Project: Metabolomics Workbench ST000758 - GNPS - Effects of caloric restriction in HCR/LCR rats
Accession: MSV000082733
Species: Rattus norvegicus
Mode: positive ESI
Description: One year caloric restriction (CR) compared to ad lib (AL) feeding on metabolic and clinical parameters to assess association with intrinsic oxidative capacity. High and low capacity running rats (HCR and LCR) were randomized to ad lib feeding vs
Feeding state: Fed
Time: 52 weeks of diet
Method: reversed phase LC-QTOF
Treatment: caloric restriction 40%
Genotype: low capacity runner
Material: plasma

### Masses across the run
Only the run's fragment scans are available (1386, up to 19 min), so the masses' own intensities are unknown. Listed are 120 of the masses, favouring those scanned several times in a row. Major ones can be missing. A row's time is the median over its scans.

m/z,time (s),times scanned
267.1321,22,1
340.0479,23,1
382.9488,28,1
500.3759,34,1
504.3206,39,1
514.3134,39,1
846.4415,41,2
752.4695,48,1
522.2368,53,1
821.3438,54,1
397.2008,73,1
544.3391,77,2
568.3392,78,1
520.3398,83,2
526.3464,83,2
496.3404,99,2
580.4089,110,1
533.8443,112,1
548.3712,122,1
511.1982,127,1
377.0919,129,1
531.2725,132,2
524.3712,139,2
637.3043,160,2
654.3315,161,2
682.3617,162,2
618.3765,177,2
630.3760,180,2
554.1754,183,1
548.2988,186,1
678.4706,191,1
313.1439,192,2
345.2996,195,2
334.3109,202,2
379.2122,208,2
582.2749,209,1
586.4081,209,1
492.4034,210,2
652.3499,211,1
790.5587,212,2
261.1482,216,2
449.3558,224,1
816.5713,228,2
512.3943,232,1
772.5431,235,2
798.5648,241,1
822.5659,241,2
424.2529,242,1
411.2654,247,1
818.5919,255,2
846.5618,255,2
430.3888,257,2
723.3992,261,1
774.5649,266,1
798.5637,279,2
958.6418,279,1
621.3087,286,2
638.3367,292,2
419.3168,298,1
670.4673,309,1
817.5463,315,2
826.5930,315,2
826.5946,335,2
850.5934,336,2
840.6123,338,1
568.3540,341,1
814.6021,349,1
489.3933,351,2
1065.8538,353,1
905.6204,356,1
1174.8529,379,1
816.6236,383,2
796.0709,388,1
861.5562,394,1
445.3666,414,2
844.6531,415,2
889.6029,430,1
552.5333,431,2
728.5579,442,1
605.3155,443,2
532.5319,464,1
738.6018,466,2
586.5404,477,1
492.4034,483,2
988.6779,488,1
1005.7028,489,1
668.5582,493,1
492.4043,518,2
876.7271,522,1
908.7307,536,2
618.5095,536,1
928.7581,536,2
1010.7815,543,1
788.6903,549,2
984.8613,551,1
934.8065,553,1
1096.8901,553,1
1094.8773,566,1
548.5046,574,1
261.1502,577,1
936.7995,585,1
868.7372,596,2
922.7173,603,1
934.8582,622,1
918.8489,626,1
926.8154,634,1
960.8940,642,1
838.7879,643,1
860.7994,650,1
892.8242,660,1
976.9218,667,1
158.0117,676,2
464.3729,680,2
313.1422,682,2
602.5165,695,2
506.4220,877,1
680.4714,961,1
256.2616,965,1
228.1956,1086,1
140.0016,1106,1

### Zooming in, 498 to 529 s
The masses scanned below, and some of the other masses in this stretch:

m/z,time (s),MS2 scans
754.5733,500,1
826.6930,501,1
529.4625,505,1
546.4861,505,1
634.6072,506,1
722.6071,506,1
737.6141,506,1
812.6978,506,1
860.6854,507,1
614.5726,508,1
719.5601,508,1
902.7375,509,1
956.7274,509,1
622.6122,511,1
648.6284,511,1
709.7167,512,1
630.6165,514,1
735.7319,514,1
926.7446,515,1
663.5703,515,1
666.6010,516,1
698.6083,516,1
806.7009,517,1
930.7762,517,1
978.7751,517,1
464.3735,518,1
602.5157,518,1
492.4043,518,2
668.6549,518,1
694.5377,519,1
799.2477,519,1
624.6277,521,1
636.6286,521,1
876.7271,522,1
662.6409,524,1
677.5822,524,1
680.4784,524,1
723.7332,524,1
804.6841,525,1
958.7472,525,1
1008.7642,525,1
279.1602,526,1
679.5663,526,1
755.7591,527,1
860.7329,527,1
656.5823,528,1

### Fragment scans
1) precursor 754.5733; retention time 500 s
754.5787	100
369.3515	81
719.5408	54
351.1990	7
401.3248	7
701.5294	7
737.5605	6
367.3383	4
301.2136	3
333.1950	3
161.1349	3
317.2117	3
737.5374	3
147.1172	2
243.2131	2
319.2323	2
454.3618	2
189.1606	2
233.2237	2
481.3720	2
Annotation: Tentatively the lipid PA O-40:5 (C43H77O7P, [M+NH4]+). Confidence 0.59.
Assigned peaks: m/z 367.3383 C27H43+ | m/z 369.3515 C27H45+ | m/z 701.5294 C43H74O5P+ (2 H2O + NH3 lost) | m/z 719.5408 C43H76O6P+ (H2O + NH3 lost) | m/z 754.5787 C43H81NO7P+ (precursor)

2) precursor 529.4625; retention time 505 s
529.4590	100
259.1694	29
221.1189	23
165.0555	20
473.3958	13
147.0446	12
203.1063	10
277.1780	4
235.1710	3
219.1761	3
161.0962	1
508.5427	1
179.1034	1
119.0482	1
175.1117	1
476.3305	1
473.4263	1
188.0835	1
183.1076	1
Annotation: [M+H]+ of C35H60O3; a weak lead is CCCCCCCCCCCCCCCCCCOC(=O)C=Cc1cc(C(C)(C)C)c(O)c(C(C)(C)C)c1 or something close to it. Confidence 0.67.
Assigned peaks: m/z 147.0446 C9H7O2+ | m/z 161.0962 C11H13O+ | m/z 165.0555 C9H9O3+ | m/z 203.1063 C13H15O2+ | m/z 219.1761 C15H23O+ | m/z 221.1189 C13H17O3+ | m/z 235.1710 C15H23O2+ | m/z 259.1694 C17H23O2+ | m/z 529.4590 C35H61O3+ (precursor)

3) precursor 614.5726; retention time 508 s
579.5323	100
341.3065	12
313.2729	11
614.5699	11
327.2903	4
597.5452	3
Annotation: Ion formula C37H76NO5+; adduct and structure open.

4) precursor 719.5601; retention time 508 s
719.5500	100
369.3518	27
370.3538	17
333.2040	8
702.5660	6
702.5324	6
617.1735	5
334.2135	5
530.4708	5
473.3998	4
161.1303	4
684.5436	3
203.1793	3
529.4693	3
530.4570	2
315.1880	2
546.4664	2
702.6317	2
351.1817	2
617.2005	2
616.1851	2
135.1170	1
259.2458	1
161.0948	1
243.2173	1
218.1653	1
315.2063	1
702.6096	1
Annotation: Best ion formula, uncertain: C47H75O5+.

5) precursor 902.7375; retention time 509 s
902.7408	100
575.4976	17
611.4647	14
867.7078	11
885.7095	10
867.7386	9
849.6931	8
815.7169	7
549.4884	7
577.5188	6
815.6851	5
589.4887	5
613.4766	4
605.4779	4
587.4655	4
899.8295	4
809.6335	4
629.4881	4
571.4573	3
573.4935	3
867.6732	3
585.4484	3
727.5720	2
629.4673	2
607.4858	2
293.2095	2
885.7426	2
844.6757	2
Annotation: Best ion formula, uncertain: C55H98NO8+. The selected precursor is its M+2 isotope peak.

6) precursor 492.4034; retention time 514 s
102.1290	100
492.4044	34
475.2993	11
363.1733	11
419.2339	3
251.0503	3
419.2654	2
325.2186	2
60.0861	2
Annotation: Best ion formula, uncertain: C30H54NO4+. This scan alone may not settle the call. Confidence 0.79.

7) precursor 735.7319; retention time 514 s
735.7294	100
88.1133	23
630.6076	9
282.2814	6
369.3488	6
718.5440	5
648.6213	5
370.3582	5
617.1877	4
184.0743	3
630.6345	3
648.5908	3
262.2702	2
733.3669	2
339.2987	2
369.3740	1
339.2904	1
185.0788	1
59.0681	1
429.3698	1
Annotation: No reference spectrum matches. Candidate ion formulas, none certain: C47H95N2O3+ 0.21. Small ions: 88.1133 C5H14N+.

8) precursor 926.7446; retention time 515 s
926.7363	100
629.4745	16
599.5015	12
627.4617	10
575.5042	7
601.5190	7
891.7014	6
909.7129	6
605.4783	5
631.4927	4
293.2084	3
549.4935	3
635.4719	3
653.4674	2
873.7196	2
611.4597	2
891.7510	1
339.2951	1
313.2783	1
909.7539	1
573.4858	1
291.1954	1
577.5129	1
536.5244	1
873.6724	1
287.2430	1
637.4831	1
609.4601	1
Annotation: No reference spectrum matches. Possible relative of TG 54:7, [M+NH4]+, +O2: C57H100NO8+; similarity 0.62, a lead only. Formula: undetermined.

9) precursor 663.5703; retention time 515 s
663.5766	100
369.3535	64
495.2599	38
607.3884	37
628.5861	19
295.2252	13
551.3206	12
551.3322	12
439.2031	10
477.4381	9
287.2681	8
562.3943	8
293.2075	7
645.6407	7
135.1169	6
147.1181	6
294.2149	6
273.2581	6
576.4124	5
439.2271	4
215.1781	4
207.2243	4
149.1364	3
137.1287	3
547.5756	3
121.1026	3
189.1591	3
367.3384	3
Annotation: Best ion formula, uncertain: C45H75O3+. This ion alone may not settle the call.

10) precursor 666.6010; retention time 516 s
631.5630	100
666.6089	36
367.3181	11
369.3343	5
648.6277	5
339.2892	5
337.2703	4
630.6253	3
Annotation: Ion formula C41H80NO5+; adduct and structure open. This scan alone may not settle the call.

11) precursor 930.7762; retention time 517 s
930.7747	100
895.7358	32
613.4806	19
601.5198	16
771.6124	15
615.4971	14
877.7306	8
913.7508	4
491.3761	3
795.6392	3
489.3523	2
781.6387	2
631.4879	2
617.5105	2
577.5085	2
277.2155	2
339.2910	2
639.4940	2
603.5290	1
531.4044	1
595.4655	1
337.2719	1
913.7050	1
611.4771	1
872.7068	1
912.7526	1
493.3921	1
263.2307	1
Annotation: C57H104NO8+; most likely C57H100O8 as [M+NH4]+. No structure assigned. Confidence 0.94. Likely class: Glycerolipids.
Assigned peaks: m/z 277.2155 C18H29O2+ | m/z 339.2910 C21H39O3+ | m/z 489.3523 C37H45+ | m/z 491.3761 C30H51O5+ | m/z 531.4044 C33H55O5+ | m/z 601.5198 C39H69O4+ | m/z 613.4806 C39H65O5+ | m/z 615.4971 C39H67O5+ | m/z 771.6124 C48H83O7+ (C9H21NO lost) | m/z 877.7306 C57H97O6+ (2 H2O + NH3 lost) | m/z 895.7358 C57H99O7+ (H2O + NH3 lost) | m/z 913.7508 C57H101O8+ (NH3 lost) | m/z 930.7747 C57H104NO8+ (precursor)

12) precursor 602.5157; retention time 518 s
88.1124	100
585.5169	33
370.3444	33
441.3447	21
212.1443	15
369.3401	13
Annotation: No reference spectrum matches. Candidate ion formulas, none certain: C38H68NO4+ 0.32. Small ions: 88.1124 C5H14N+.

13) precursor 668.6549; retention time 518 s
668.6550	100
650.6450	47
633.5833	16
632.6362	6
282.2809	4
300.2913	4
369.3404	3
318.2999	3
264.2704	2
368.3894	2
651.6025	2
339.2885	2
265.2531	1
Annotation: Tentatively the lipid Cer 42:0;O3 (C42H85NO4, [M+H]+). Confidence 0.66.
Assigned peaks: m/z 264.2704 C18H34N+ | m/z 282.2809 C18H36NO+ | m/z 300.2913 C18H38NO2+ | m/z 318.2999 C18H40NO3+ | m/z 632.6362 C42H82NO2+ (2 H2O lost) | m/z 650.6450 C42H84NO3+ (H2O lost) | m/z 668.6550 C42H86NO4+ (precursor)

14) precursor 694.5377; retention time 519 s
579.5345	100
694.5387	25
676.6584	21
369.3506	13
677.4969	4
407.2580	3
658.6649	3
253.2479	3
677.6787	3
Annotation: Best ion formula, uncertain: C37H77NO8P+. This scan alone may not settle the call.

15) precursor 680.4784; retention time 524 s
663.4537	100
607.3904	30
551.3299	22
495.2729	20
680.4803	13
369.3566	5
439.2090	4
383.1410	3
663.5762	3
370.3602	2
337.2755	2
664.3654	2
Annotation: [M+NH4]+ of C42H63O4P; probably Tris(2,4-di-tert-butylphenyl)phosphate, CC(C)(C)c1ccc(OP(=O)(Oc2ccc(C(C)(C)C)cc2C(C)(C)C)Oc2ccc(C(C)(C)C)cc2C(C)(C)C)c(C(C)(C)C)c1 or a near isomer. Confidence 0.78.
Structure candidates for C42H63O4P [M+NH4]+, most likely first: 0.36 Tris(2,4-di-tert-butylphenyl)phosphate, CC(C)(C)c1ccc(OP(=O)(Oc2ccc(C(C)(C)C)cc2C(C)(C)C)Oc2ccc(C(C)(C)C)cc2C(C)(C)C)c(C(C)(C)C)c1 | 0.04 tris(3,5-ditert-butylphenyl) phosphate, CC(C)(C)c1cc(OP(=O)(Oc2cc(C(C)(C)C)cc(C(C)(C)C)c2)Oc2cc(C(C)(C)C)cc(C(C)(C)C)c2)cc(C(C)(C)C)c1 | 0.60 something else
Assigned peaks: m/z 551.3299 C34H48O4P+ (C8H19N lost) | m/z 607.3904 C38H56O4P+ (C4H11N lost) | m/z 663.4537 C42H64O4P+ (NH3 lost) | m/z 680.4803 C42H67NO4P+ (precursor)

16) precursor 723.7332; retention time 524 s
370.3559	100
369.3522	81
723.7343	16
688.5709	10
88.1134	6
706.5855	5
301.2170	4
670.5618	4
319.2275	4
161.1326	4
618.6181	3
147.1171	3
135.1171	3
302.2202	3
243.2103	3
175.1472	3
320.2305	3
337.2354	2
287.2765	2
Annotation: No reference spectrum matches. Candidate ion formulas, none certain: C46H95N2O3+ 0.49. Small ions: 88.1134 C5H14N+.

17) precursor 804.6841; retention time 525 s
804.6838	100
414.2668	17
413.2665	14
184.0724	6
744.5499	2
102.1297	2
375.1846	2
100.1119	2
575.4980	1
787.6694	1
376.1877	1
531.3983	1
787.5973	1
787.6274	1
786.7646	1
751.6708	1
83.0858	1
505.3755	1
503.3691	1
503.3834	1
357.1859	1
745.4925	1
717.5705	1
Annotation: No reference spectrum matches. Formula: undetermined. Small ions: 100.1119 C6H14N+, 83.0858 C6H11+.

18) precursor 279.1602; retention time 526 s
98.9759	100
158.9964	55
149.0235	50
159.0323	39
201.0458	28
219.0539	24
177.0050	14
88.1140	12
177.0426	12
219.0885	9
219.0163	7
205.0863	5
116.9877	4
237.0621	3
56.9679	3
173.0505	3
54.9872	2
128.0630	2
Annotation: Probably not a sample metabolite as such: calcium adduct ion, CaC10H27N2O4+. Confidence 0.73.

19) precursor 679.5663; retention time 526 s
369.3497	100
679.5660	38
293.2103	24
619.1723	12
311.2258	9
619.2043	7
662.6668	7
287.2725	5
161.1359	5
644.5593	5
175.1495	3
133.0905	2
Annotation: Best ion formula, uncertain: C45H75O4+. This scan alone may not settle the call.

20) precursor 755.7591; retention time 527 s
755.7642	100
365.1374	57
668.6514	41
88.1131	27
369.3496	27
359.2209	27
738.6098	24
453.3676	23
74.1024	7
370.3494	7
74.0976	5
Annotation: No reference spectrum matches. Formula: undetermined. Small ions: 88.1131 C5H14N+, 74.0976 C4H12N+.

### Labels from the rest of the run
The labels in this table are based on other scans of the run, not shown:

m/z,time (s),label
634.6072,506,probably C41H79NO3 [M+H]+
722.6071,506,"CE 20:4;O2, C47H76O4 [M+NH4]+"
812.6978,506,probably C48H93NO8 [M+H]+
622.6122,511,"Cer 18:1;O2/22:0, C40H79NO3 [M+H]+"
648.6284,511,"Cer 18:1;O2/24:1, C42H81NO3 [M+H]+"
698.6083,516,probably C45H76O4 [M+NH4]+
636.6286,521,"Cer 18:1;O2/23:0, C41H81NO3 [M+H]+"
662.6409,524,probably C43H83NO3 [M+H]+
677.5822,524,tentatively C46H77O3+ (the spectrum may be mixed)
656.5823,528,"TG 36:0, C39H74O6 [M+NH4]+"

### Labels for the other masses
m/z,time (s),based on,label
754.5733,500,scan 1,"tentatively PA O-40:5, C43H77O7P [M+NH4]+"
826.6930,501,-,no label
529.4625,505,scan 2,"tentatively CCCCCCCCCCCCCCCCCCOC(=O)C=Cc1cc(C(C)(C)C)c(O)c(C(C)(C)C)c1 or an isomer, C35H60O3 [M+H]+, usually a lab contaminant"
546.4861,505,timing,"probably [M+NH4]+ of the molecule that gives 529.4625 (C35H60O3), usually a lab contaminant"
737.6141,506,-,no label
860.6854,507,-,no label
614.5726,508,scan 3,probably C37H76NO5+
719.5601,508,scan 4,tentatively C47H75O5+
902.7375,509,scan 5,perhaps an isotope peak of C55H98NO8+
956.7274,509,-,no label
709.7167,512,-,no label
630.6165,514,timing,probably [M+H-H2O]+ of the molecule that gives 648.6284 (Cer 18:1;O2/24:1)
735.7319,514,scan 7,no label
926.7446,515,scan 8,no label
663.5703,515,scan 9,tentatively C45H75O3+
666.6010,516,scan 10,probably C41H80NO5+
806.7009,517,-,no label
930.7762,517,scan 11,probably C57H100O8 [M+NH4]+
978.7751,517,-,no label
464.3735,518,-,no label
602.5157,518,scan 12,no label
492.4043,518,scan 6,tentatively C30H54NO4+
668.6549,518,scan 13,"tentatively Cer 42:0;O3, C42H85NO4 [M+H]+"
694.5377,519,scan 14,tentatively C37H77NO8P+
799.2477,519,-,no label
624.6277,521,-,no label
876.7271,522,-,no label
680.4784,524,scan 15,"likely Tris(2,4-di-tert-butylphenyl)phosphate or an isomer, C42H63O4P [M+NH4]+, usually a lab contaminant"
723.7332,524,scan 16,no label
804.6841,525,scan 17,no label
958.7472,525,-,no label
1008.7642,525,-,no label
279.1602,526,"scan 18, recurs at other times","probably a calcium adduct ion (perhaps background, or a peak's tail)"
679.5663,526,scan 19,tentatively C45H75O4+
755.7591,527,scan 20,no label
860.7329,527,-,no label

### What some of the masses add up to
- At 505 s, 2 masses probably come from one molecule, tentatively CCCCCCCCCCCCCCCCCCOC(=O)C=Cc1cc(C(C)(C)C)c(O)c(C(C)(C)C)c1 or an isomer (C35H60O3), usually a lab contaminant: 529.4625 [M+H]+ and 546.4861 [M+NH4]+.
- At 511 s, 2 masses probably come from one molecule, Cer 18:1;O2/24:1 (C42H81NO3): 648.6284 [M+H]+ and 630.6165 [M+H-H2O]+.